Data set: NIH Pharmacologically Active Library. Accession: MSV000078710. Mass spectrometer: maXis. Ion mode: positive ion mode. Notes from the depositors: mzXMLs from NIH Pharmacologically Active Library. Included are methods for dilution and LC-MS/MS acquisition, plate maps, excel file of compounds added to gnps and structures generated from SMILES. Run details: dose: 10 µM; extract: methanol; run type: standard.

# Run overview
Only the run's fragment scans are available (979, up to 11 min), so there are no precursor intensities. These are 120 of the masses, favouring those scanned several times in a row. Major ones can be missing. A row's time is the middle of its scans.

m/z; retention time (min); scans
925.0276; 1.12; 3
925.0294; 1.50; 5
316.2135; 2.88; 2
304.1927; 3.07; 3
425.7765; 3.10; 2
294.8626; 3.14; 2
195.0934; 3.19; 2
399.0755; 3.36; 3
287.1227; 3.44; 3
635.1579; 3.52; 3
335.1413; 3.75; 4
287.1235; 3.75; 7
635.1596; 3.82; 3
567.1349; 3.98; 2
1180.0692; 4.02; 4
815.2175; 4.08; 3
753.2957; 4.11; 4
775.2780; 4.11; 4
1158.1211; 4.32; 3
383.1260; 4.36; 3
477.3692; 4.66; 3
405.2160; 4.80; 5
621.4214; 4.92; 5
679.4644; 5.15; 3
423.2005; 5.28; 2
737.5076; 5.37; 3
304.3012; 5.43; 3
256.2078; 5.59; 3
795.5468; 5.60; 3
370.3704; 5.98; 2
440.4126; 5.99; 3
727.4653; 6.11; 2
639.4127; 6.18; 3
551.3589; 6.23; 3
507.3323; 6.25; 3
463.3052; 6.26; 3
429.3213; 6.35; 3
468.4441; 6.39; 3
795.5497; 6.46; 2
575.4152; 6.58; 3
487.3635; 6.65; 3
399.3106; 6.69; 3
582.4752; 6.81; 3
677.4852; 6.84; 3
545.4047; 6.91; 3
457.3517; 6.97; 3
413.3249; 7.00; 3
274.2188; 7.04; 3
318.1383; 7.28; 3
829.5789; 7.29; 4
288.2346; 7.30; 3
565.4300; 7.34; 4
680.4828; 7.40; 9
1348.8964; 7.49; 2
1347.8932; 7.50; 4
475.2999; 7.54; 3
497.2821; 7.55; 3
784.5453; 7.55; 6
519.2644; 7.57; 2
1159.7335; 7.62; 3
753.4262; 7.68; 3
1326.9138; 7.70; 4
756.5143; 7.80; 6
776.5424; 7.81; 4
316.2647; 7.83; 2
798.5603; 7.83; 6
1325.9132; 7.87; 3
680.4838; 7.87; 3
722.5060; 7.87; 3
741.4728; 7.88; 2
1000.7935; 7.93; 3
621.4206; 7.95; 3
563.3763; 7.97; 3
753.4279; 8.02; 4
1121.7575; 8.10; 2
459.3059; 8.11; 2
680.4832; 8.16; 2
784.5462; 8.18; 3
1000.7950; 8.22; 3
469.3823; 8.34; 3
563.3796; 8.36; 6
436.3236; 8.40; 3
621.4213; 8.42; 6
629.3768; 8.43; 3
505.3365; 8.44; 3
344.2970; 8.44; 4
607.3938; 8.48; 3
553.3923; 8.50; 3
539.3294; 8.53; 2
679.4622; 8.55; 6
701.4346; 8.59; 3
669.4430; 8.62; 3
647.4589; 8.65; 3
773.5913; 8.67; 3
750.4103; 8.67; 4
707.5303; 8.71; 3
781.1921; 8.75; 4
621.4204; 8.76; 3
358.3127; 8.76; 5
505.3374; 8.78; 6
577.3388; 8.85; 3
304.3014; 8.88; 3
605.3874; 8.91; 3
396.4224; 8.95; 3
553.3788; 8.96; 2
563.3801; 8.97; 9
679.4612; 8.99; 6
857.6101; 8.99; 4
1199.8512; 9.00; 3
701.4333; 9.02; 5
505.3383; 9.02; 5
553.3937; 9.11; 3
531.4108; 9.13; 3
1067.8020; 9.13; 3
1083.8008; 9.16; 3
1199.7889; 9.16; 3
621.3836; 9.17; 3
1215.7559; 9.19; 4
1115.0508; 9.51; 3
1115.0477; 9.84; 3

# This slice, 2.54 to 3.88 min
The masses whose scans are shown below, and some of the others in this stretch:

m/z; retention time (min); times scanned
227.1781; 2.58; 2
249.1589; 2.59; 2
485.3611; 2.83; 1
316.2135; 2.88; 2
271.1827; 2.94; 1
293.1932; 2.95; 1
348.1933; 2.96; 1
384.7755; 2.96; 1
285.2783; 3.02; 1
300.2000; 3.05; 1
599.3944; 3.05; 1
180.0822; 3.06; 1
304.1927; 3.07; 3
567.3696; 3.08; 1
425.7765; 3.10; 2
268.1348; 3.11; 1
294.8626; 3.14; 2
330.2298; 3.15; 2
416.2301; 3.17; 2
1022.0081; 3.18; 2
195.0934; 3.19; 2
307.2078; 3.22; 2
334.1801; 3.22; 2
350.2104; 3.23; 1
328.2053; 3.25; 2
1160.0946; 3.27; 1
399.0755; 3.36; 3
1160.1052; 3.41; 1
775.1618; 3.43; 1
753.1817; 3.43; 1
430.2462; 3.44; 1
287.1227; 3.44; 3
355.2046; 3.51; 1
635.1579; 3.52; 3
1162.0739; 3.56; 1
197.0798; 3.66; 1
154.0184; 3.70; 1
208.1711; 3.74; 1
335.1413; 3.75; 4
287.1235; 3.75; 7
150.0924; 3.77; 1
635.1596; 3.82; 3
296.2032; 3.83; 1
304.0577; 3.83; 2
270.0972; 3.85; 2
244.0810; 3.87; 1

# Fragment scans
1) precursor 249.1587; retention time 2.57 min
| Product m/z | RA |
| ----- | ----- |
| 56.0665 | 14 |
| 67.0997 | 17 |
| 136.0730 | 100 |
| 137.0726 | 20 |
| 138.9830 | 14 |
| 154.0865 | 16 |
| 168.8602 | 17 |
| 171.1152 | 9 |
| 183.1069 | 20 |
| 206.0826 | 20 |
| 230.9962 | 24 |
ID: Ion formula C12H22N2NaO2+; adduct and structure open. A better scan would help confirm this. Some main peaks are unassigned, so the spectrum may be mixed.

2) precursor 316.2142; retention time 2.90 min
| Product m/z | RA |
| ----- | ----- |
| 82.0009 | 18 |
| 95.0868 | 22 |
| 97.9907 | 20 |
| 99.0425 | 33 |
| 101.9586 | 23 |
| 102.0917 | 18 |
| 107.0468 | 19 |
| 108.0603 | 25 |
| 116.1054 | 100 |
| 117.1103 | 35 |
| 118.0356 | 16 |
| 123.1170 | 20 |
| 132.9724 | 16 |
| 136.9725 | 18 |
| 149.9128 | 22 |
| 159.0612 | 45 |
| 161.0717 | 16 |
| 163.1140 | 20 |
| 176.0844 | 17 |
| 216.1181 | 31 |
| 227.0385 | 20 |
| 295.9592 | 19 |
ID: Tentative composition C16H30NO5+. A better scan would help confirm this. Some main peaks are unassigned, so the spectrum may be mixed.

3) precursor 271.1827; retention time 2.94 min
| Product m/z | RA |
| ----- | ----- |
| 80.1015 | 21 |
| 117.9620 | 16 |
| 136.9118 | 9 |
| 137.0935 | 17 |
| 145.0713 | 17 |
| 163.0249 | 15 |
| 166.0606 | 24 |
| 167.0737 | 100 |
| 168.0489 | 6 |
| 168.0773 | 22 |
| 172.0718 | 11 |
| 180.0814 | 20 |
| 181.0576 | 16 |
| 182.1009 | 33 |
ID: [M+H]+ of C17H22N2O, probably Doxylamine, CN(C)CCOC(C)(c1ccccc1)c1ccccn1. Some main peaks are unassigned, so the spectrum may be mixed.

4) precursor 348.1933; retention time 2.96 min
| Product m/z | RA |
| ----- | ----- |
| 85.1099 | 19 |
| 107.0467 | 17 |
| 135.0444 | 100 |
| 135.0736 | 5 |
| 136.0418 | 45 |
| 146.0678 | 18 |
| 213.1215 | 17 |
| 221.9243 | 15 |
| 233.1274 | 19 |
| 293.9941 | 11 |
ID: [M+H]+ of C18H25N3O4, probably molracetam, COc1ccc(C(=O)N2CCN(CC(=O)N3CCOCC3)CC2)cc1. (p = 0.84).
Annotated peaks:
- m/z 233.1274 C13H17N2O2+
- m/z 213.1215 C10H17N2O3+
- m/z 135.0444 C8H7O2+ methylenedioxybenzyl or methoxybenzoyl
Ranked candidates for C18H25N3O4 [M+H]+:
- molracetam, COc1ccc(C(=O)N2CCN(CC(=O)N3CCOCC3)CC2)cc1 84%
- none of these 16%

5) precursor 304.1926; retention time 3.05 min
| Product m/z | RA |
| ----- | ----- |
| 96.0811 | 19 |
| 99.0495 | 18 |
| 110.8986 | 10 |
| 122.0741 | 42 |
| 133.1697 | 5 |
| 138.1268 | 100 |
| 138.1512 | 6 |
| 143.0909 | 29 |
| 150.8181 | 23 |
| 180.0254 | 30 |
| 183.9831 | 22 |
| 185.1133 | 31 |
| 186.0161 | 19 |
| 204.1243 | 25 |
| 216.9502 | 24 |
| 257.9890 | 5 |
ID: Tentatively Methylatropine, C[N+]1(C)C2CCC1CC(OC(=O)C(CO)c1ccccc1)C2 (C18H26NO3, [M]+). Some main peaks are unassigned, so the spectrum may be mixed.

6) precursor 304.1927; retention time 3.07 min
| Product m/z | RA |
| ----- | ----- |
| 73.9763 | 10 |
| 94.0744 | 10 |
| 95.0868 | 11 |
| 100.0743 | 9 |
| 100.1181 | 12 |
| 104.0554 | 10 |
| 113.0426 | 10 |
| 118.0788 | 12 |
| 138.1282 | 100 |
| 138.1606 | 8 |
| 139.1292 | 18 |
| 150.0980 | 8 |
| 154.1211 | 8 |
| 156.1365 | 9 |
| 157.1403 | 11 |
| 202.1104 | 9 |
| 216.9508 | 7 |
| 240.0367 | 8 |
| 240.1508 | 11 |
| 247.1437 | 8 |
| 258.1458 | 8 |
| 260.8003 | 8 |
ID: Tentative composition C18H26NO3+. (p = 0.82).
Annotated peaks:
- m/z 258.1458 C16H20NO2+ loss of C2H6O
- m/z 156.1365 C9H18NO+
- m/z 154.1211 C9H16NO+
- m/z 138.1282 C9H16N+
- m/z 100.0743 C5H10NO+
- m/z 95.0868 C7H11+

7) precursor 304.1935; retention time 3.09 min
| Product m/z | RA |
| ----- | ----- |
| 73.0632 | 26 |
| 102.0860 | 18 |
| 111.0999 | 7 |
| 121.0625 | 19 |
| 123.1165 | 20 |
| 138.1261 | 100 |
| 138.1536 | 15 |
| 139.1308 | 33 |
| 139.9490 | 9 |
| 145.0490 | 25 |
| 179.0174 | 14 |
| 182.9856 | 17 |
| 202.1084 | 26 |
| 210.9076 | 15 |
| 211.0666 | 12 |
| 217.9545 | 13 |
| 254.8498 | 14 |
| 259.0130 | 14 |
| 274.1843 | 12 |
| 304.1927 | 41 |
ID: Tentative composition C18H26NO3+. A better scan would help confirm this. Some main peaks are unassigned, so the spectrum may be mixed.

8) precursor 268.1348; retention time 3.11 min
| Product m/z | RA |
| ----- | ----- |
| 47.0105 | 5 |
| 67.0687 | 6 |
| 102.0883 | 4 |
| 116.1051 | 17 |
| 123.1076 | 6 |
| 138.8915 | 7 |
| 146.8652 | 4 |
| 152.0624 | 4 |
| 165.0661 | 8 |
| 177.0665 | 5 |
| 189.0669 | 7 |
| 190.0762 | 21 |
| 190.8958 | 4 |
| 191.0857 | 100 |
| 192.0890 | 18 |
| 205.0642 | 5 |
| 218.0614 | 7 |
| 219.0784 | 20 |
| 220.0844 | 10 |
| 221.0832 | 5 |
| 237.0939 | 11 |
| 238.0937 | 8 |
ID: Ion formula C17H18NO2+; adduct and structure open. (p = 0.99). Likely class: Aporphines.
Annotated peaks:
- m/z 219.0784 C16H11O+
- m/z 205.0642 C15H9O+
- m/z 191.0857 C15H11+ loss of C2H7NO2

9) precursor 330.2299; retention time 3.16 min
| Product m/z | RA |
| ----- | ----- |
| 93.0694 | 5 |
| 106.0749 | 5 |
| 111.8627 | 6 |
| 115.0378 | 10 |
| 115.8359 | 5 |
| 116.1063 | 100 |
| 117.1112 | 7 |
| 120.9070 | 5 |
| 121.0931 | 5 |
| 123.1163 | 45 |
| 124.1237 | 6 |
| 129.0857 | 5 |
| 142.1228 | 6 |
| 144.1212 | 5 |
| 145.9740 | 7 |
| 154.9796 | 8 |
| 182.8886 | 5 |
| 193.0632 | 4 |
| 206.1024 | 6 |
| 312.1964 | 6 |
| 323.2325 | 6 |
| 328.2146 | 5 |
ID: Likely formula C17H31NO5 ([M+H]+, ion C17H32NO5+). A better scan would help confirm this. (p = 0.81).
Annotated peaks:
- m/z 206.1024 C8H16NO5+
- m/z 142.1228 C8H16NO+
- m/z 123.1163 C9H15+
- m/z 116.1063 C6H14NO+
- m/z 115.0378 C5H7O3+
- m/z 93.0694 C7H9+

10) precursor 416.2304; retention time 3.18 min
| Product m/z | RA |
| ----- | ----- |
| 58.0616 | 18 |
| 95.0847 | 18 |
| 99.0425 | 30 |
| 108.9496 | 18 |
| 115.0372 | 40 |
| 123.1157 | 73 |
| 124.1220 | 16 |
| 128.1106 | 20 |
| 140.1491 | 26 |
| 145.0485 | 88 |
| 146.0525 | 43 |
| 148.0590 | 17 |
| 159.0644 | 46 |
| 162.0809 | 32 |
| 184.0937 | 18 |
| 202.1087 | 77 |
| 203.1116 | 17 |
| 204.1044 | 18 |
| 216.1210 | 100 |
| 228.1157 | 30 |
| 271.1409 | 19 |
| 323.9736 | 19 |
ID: Likely formula C20H33NO8 ([M+H]+, ion C20H34NO8+). A better scan would help confirm this. (p = 0.89).
Annotated peaks:
- m/z 216.1210 C10H18NO4+
- m/z 202.1087 C9H16NO4+
- m/z 159.0644 C7H11O4+
- m/z 148.0590 C5H10NO4+
- m/z 145.0485 C6H9O4+
- m/z 123.1157 C9H15+
- m/z 115.0372 C5H7O3+
- m/z 99.0425 C5H7O2+
- m/z 95.0847 C7H11+
Ranked candidates for C20H33NO8 [M+H]+:
- COC(=O)CCC(=O)OCCN1C(C)(C)CC(OC(=O)CCC(=O)O)CC1(C)C (in silico) 14%
- none of these 86%

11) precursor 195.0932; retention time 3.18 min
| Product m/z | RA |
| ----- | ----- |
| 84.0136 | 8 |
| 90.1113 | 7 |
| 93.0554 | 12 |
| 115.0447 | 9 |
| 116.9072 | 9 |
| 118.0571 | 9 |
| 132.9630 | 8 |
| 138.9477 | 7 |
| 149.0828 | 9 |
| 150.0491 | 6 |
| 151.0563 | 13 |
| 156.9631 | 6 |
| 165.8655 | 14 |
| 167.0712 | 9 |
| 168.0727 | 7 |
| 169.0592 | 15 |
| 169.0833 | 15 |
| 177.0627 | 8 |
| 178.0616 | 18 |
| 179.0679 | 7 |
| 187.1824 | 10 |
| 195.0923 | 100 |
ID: Tentative composition C13H11N2+. A better scan would help confirm this.

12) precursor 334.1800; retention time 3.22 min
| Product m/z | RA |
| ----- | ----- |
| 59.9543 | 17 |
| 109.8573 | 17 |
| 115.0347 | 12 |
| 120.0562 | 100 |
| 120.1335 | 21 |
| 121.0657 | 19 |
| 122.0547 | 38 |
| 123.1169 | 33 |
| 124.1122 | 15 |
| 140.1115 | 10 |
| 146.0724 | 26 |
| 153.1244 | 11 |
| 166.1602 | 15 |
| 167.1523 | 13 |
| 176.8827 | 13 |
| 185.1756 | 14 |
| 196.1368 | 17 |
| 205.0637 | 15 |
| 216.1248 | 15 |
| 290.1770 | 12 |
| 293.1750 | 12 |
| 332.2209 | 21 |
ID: Tentatively Adiphenine, CCN(CC)CCOC(=O)C(c1ccccc1)c1ccccc1 (C20H25NO2, [M+Na]+). Another ion of the same compound would help confirm this. (p = 0.51).
Annotated peaks:
- m/z 205.0637 C13H10NaO+
- m/z 166.1602 C11H20N+
- m/z 153.1244 C8H18NaO+
- m/z 124.1122 C8H14N+
- m/z 123.1169 C9H15+
- m/z 121.0657 C8H9O+

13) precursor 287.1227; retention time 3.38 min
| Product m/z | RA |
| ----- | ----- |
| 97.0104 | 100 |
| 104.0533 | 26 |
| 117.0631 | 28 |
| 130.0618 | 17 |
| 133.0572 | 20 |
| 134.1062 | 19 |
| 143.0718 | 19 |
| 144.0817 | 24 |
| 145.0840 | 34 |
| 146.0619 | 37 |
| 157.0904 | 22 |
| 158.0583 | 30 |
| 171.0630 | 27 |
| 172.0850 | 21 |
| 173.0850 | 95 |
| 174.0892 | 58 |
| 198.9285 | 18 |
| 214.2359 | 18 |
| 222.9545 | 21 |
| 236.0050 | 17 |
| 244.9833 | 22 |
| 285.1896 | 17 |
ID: [M+H]+ of C16H18N2OS, probably 1-[5-(thiophen-2-ylmethoxy)-1H-indol-3-yl]propan-2-amine, CC(N)Cc1c[nH]c2ccc(OCc3cccs3)cc12. (p = 0.83).
Annotated peaks:
- m/z 174.0892 C11H12NO+
- m/z 158.0583 C10H8NO+
- m/z 146.0619 C6H12NOS+
- m/z 144.0817 C10H10N+
- m/z 104.0533 C4H10NS+
- m/z 97.0104 C5H5S+
Ranked candidates for C16H18N2OS [M+H]+:
- 1-[5-(thiophen-2-ylmethoxy)-1H-indol-3-yl]propan-2-amine, CC(N)Cc1c[nH]c2ccc(OCc3cccs3)cc12 83%
- none of these 17%

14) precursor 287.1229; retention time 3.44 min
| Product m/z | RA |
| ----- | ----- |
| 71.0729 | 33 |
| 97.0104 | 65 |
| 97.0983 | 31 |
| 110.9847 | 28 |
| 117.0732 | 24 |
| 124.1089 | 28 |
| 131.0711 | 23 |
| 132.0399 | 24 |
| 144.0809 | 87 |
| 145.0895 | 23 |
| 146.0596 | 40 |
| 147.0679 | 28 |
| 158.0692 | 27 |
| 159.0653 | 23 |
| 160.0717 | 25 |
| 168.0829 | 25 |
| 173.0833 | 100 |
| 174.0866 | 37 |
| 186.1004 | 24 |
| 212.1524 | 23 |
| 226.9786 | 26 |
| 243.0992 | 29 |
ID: [M+H]+ of C16H18N2OS, probably 1-[5-(thiophen-2-ylmethoxy)-1H-indol-3-yl]propan-2-amine, CC(N)Cc1c[nH]c2ccc(OCc3cccs3)cc12. (p = 0.83).
Annotated peaks:
- m/z 168.0829 C9H14NS+
- m/z 146.0596 C9H8NO+
- m/z 144.0809 C10H10N+
- m/z 117.0732 C6H13S+
- m/z 97.0104 C5H5S+
Ranked candidates for C16H18N2OS [M+H]+:
- 1-[5-(thiophen-2-ylmethoxy)-1H-indol-3-yl]propan-2-amine, CC(N)Cc1c[nH]c2ccc(OCc3cccs3)cc12 83%
- none of these 17%

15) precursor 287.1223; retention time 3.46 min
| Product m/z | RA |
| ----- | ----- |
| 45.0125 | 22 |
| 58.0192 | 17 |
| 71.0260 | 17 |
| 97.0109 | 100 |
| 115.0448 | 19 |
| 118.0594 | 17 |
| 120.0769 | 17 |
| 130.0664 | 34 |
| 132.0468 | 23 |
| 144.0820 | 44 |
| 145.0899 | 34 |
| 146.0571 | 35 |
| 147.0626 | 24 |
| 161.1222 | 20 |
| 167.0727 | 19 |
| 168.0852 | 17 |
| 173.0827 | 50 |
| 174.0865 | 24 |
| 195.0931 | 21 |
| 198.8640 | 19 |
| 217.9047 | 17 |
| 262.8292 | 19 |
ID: [M+H]+ of C16H18N2OS, probably 1-[5-(thiophen-2-ylmethoxy)-1H-indol-3-yl]propan-2-amine, CC(N)Cc1c[nH]c2ccc(OCc3cccs3)cc12.

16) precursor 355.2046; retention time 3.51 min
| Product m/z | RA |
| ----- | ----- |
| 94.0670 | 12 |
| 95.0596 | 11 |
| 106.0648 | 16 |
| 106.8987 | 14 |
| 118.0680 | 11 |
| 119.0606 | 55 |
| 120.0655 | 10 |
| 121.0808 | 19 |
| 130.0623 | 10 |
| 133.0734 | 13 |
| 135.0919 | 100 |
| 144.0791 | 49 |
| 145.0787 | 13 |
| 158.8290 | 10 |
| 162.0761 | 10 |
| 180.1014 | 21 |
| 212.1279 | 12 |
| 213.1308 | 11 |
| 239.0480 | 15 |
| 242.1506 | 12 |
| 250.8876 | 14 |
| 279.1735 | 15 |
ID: Tentative composition C21H27N2O3+. A better scan would help confirm this. (p = 0.78).
Annotated peaks:
- m/z 279.1735 C20H23O+ loss of CH4N2O2
- m/z 242.1506 C16H20NO+
- m/z 212.1279 C11H18NO3+
- m/z 180.1014 C10H14NO2+
- m/z 144.0791 C10H10N+
- m/z 135.0919 C8H11N2+
- m/z 119.0606 C7H7N2+
- m/z 106.0648 C7H8N+
- m/z 95.0596 C5H7N2+

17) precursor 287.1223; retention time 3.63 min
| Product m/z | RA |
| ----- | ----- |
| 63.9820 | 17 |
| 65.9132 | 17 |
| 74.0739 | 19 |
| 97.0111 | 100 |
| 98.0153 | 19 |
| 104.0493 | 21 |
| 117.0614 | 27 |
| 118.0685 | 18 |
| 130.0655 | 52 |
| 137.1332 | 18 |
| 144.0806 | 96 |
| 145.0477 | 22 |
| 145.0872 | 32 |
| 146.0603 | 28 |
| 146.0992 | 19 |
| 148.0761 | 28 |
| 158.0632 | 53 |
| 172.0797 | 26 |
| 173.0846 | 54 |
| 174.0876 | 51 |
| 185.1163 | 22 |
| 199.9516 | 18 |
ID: [M+H]+ of C16H18N2OS, probably 1-[5-(thiophen-2-ylmethoxy)-1H-indol-3-yl]propan-2-amine, CC(N)Cc1c[nH]c2ccc(OCc3cccs3)cc12. (p = 0.83). Likely class: Indoles and derivatives.
Annotated peaks:
- m/z 172.0797 C8H14NOS+
- m/z 158.0632 C7H12NOS+
- m/z 148.0761 C9H10NO+
- m/z 146.0603 C9H8NO+
- m/z 144.0806 C10H10N+
- m/z 130.0655 C9H8N+ indolylmethyl (quinolinium)
- m/z 118.0685 C5H12NS+
- m/z 104.0493 C7H6N+
- m/z 97.0111 C5H5S+
Ranked candidates for C16H18N2OS [M+H]+:
- 1-[5-(thiophen-2-ylmethoxy)-1H-indol-3-yl]propan-2-amine, CC(N)Cc1c[nH]c2ccc(OCc3cccs3)cc12 83%
- none of these 17%

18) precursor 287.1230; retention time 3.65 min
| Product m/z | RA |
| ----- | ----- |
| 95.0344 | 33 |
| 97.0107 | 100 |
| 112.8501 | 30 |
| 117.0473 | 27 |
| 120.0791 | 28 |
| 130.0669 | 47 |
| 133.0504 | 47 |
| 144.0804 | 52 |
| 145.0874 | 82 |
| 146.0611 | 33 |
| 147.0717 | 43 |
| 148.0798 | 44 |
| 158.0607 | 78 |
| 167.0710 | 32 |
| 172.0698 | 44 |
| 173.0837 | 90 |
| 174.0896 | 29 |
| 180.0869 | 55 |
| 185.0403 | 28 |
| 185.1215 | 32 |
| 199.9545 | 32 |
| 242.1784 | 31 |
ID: [M+H]+ of C16H18N2OS, probably 1-[5-(thiophen-2-ylmethoxy)-1H-indol-3-yl]propan-2-amine, CC(N)Cc1c[nH]c2ccc(OCc3cccs3)cc12. (p = 0.83).
Annotated peaks:
- m/z 185.0403 C12H9S+
- m/z 158.0607 C10H8NO+
- m/z 148.0798 C6H14NOS+
- m/z 144.0804 C10H10N+
- m/z 130.0669 C6H12NS+
- m/z 120.0791 C8H10N+
- m/z 117.0473 C4H9N2S+
- m/z 97.0107 C5H5S+
Ranked candidates for C16H18N2OS [M+H]+:
- 1-[5-(thiophen-2-ylmethoxy)-1H-indol-3-yl]propan-2-amine, CC(N)Cc1c[nH]c2ccc(OCc3cccs3)cc12 83%
- none of these 17%

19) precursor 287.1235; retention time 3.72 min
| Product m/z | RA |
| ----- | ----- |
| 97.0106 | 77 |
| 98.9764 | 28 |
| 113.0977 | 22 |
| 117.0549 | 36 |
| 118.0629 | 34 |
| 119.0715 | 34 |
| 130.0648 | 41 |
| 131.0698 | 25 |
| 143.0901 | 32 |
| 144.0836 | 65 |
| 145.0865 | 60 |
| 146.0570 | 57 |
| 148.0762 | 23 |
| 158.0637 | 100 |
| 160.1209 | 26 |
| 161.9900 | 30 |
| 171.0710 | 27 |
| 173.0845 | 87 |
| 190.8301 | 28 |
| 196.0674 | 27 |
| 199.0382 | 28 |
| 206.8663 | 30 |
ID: [M+H]+ of C16H18N2OS, probably 1-[5-(thiophen-2-ylmethoxy)-1H-indol-3-yl]propan-2-amine, CC(N)Cc1c[nH]c2ccc(OCc3cccs3)cc12. (p = 0.83).
Annotated peaks:
- m/z 158.0637 C7H12NOS+
- m/z 148.0762 C9H10NO+
- m/z 144.0836 C7H14NS+
- m/z 143.0901 C8H15S+
- m/z 130.0648 C9H8N+ indolylmethyl (quinolinium)
- m/z 118.0629 C8H8N+
- m/z 97.0106 C5H5S+
Ranked candidates for C16H18N2OS [M+H]+:
- 1-[5-(thiophen-2-ylmethoxy)-1H-indol-3-yl]propan-2-amine, CC(N)Cc1c[nH]c2ccc(OCc3cccs3)cc12 83%
- none of these 17%

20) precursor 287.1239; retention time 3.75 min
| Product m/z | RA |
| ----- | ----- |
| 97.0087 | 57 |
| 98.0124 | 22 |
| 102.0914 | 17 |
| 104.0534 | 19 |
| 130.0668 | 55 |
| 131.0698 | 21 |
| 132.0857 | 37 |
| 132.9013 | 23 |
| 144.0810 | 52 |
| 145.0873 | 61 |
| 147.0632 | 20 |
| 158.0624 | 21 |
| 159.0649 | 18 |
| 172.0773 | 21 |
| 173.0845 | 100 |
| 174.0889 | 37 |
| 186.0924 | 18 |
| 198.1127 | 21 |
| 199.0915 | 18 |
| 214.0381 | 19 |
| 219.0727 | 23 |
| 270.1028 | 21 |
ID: [M+H]+ of C16H18N2OS, probably 1-[5-(thiophen-2-ylmethoxy)-1H-indol-3-yl]propan-2-amine, CC(N)Cc1c[nH]c2ccc(OCc3cccs3)cc12. (p = 0.82).
Annotated peaks:
- m/z 199.0915 C9H15N2OS+ loss of C7H4
- m/z 172.0773 C8H14NOS+
- m/z 158.0624 C7H12NOS+
- m/z 144.0810 C10H10N+
- m/z 130.0668 C6H12NS+
- m/z 104.0534 C4H10NS+
- m/z 102.0914 C5H12NO+
- m/z 97.0087 C5H5S+
Ranked candidates for C16H18N2OS [M+H]+:
- 1-[5-(thiophen-2-ylmethoxy)-1H-indol-3-yl]propan-2-amine, CC(N)Cc1c[nH]c2ccc(OCc3cccs3)cc12 82%
- none of these 18%

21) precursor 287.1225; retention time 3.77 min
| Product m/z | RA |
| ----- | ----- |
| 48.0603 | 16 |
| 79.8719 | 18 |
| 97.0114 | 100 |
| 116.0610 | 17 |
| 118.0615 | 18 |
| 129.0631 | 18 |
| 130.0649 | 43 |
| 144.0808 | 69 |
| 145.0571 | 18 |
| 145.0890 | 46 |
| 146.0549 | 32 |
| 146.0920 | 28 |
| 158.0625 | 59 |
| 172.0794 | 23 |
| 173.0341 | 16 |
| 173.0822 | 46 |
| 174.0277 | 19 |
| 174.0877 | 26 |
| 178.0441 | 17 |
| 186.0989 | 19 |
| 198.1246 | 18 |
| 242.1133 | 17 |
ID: [M+H]+ of C16H18N2OS, probably 1-[5-(thiophen-2-ylmethoxy)-1H-indol-3-yl]propan-2-amine, CC(N)Cc1c[nH]c2ccc(OCc3cccs3)cc12. (p = 0.83).
Annotated peaks:
- m/z 172.0794 C8H14NOS+
- m/z 158.0625 C7H12NOS+
- m/z 144.0808 C10H10N+
- m/z 130.0649 C9H8N+ indolylmethyl (quinolinium)
- m/z 97.0114 C5H5S+
Ranked candidates for C16H18N2OS [M+H]+:
- 1-[5-(thiophen-2-ylmethoxy)-1H-indol-3-yl]propan-2-amine, CC(N)Cc1c[nH]c2ccc(OCc3cccs3)cc12 83%
- none of these 17%

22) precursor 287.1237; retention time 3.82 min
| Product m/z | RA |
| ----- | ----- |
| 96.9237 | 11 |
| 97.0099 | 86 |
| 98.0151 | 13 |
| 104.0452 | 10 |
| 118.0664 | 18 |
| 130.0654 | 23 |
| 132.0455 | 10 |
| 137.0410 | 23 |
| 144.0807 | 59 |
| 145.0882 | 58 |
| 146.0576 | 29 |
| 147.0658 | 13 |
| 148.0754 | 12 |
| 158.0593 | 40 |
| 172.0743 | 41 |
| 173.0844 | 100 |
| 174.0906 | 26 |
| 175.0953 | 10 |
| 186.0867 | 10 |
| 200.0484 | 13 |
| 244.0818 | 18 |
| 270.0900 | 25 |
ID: [M+H]+ of C16H18N2OS; a weak lead is 1-[5-(thiophen-2-ylmethoxy)-1H-indol-3-yl]propan-2-amine, CC(N)Cc1c[nH]c2ccc(OCc3cccs3)cc12 or something close to it. (p = 0.52).
Annotated peaks:
- m/z 172.0743 C11H10NO+
- m/z 158.0593 C10H8NO+
- m/z 148.0754 C9H10NO+
- m/z 144.0807 C10H10N+
- m/z 137.0410 C8H9S+
- m/z 130.0654 C9H8N+
- m/z 97.0099 C5H5S+
Ranked candidates for C16H18N2OS [M+H]+:
- 1-[5-(thiophen-2-ylmethoxy)-1H-indol-3-yl]propan-2-amine, CC(N)Cc1c[nH]c2ccc(OCc3cccs3)cc12 33%
- Cc1[nH]c2ccc(OCc3cccs3)cc2c1CCN 8%
- none of these 59%

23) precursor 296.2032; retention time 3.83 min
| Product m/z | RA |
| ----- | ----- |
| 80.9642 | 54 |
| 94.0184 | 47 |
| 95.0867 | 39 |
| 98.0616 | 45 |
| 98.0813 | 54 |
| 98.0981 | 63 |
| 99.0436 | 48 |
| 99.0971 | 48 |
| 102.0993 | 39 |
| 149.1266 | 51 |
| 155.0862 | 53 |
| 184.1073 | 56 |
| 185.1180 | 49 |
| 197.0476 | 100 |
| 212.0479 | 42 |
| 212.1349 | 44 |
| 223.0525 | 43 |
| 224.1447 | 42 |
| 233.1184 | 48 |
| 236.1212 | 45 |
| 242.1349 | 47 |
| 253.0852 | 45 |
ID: Tentative composition C20H26NO+. Some main peaks are unassigned, so the spectrum may be mixed.

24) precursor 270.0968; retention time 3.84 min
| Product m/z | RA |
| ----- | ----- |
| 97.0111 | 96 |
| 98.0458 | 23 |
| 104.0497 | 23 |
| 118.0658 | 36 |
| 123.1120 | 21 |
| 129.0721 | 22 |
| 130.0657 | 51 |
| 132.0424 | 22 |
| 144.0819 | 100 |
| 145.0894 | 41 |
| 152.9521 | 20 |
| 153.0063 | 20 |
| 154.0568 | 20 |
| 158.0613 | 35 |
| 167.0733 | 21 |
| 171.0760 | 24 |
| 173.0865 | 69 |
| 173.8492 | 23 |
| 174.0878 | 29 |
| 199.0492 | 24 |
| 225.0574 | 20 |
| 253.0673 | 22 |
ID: Tentative composition C16H16NOS+. Another ion of the same compound would help confirm this.

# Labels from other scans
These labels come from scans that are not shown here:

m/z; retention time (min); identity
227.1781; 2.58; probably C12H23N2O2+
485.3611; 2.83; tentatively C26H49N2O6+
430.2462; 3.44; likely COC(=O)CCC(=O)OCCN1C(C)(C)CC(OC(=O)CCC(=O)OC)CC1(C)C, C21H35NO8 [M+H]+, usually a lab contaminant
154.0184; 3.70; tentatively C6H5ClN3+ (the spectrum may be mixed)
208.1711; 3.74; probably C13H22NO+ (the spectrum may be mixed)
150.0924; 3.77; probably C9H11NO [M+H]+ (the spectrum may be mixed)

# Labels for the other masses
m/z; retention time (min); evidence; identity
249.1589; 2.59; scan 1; probably C12H22N2NaO2+ (the spectrum may be mixed)
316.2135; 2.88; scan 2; tentatively C16H30NO5+ (the spectrum may be mixed)
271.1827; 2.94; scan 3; likely Doxylamine, C17H22N2O [M+H]+ (the spectrum may be mixed)
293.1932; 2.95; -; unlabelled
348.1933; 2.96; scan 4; likely molracetam, C18H25N3O4 [M+H]+
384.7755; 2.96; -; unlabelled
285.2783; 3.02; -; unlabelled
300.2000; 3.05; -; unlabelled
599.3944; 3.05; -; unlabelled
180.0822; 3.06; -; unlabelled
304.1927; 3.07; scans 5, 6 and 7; tentatively Methylatropine, C18H26NO3 [M]+ (the spectrum may be mixed)
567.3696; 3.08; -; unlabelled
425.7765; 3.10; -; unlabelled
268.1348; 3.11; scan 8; C17H18NO2+
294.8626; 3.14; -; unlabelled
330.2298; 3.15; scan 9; probably C17H31NO5 [M+H]+
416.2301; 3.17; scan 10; probably C20H33NO8 [M+H]+
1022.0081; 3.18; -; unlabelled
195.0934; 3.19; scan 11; tentatively C13H11N2+
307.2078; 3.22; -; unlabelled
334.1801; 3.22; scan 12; tentatively Adiphenine, C20H25NO2 [M+Na]+
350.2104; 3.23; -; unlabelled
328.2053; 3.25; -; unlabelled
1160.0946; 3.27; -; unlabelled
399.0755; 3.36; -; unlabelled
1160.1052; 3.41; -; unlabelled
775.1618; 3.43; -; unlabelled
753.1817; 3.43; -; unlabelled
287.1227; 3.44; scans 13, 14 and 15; likely 1-[5-(thiophen-2-ylmethoxy)-1H-indol-3-yl]propan-2-amine, C16H18N2OS [M+H]+
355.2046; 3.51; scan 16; tentatively C21H27N2O3+
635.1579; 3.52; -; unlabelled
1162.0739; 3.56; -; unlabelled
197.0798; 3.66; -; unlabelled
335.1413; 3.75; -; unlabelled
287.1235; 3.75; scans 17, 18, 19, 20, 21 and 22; likely 1-[5-(thiophen-2-ylmethoxy)-1H-indol-3-yl]propan-2-amine, C16H18N2OS [M+H]+
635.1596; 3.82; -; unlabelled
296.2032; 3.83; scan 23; tentatively C20H26NO+ (the spectrum may be mixed)
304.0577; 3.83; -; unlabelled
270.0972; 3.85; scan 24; tentatively C16H16NOS+
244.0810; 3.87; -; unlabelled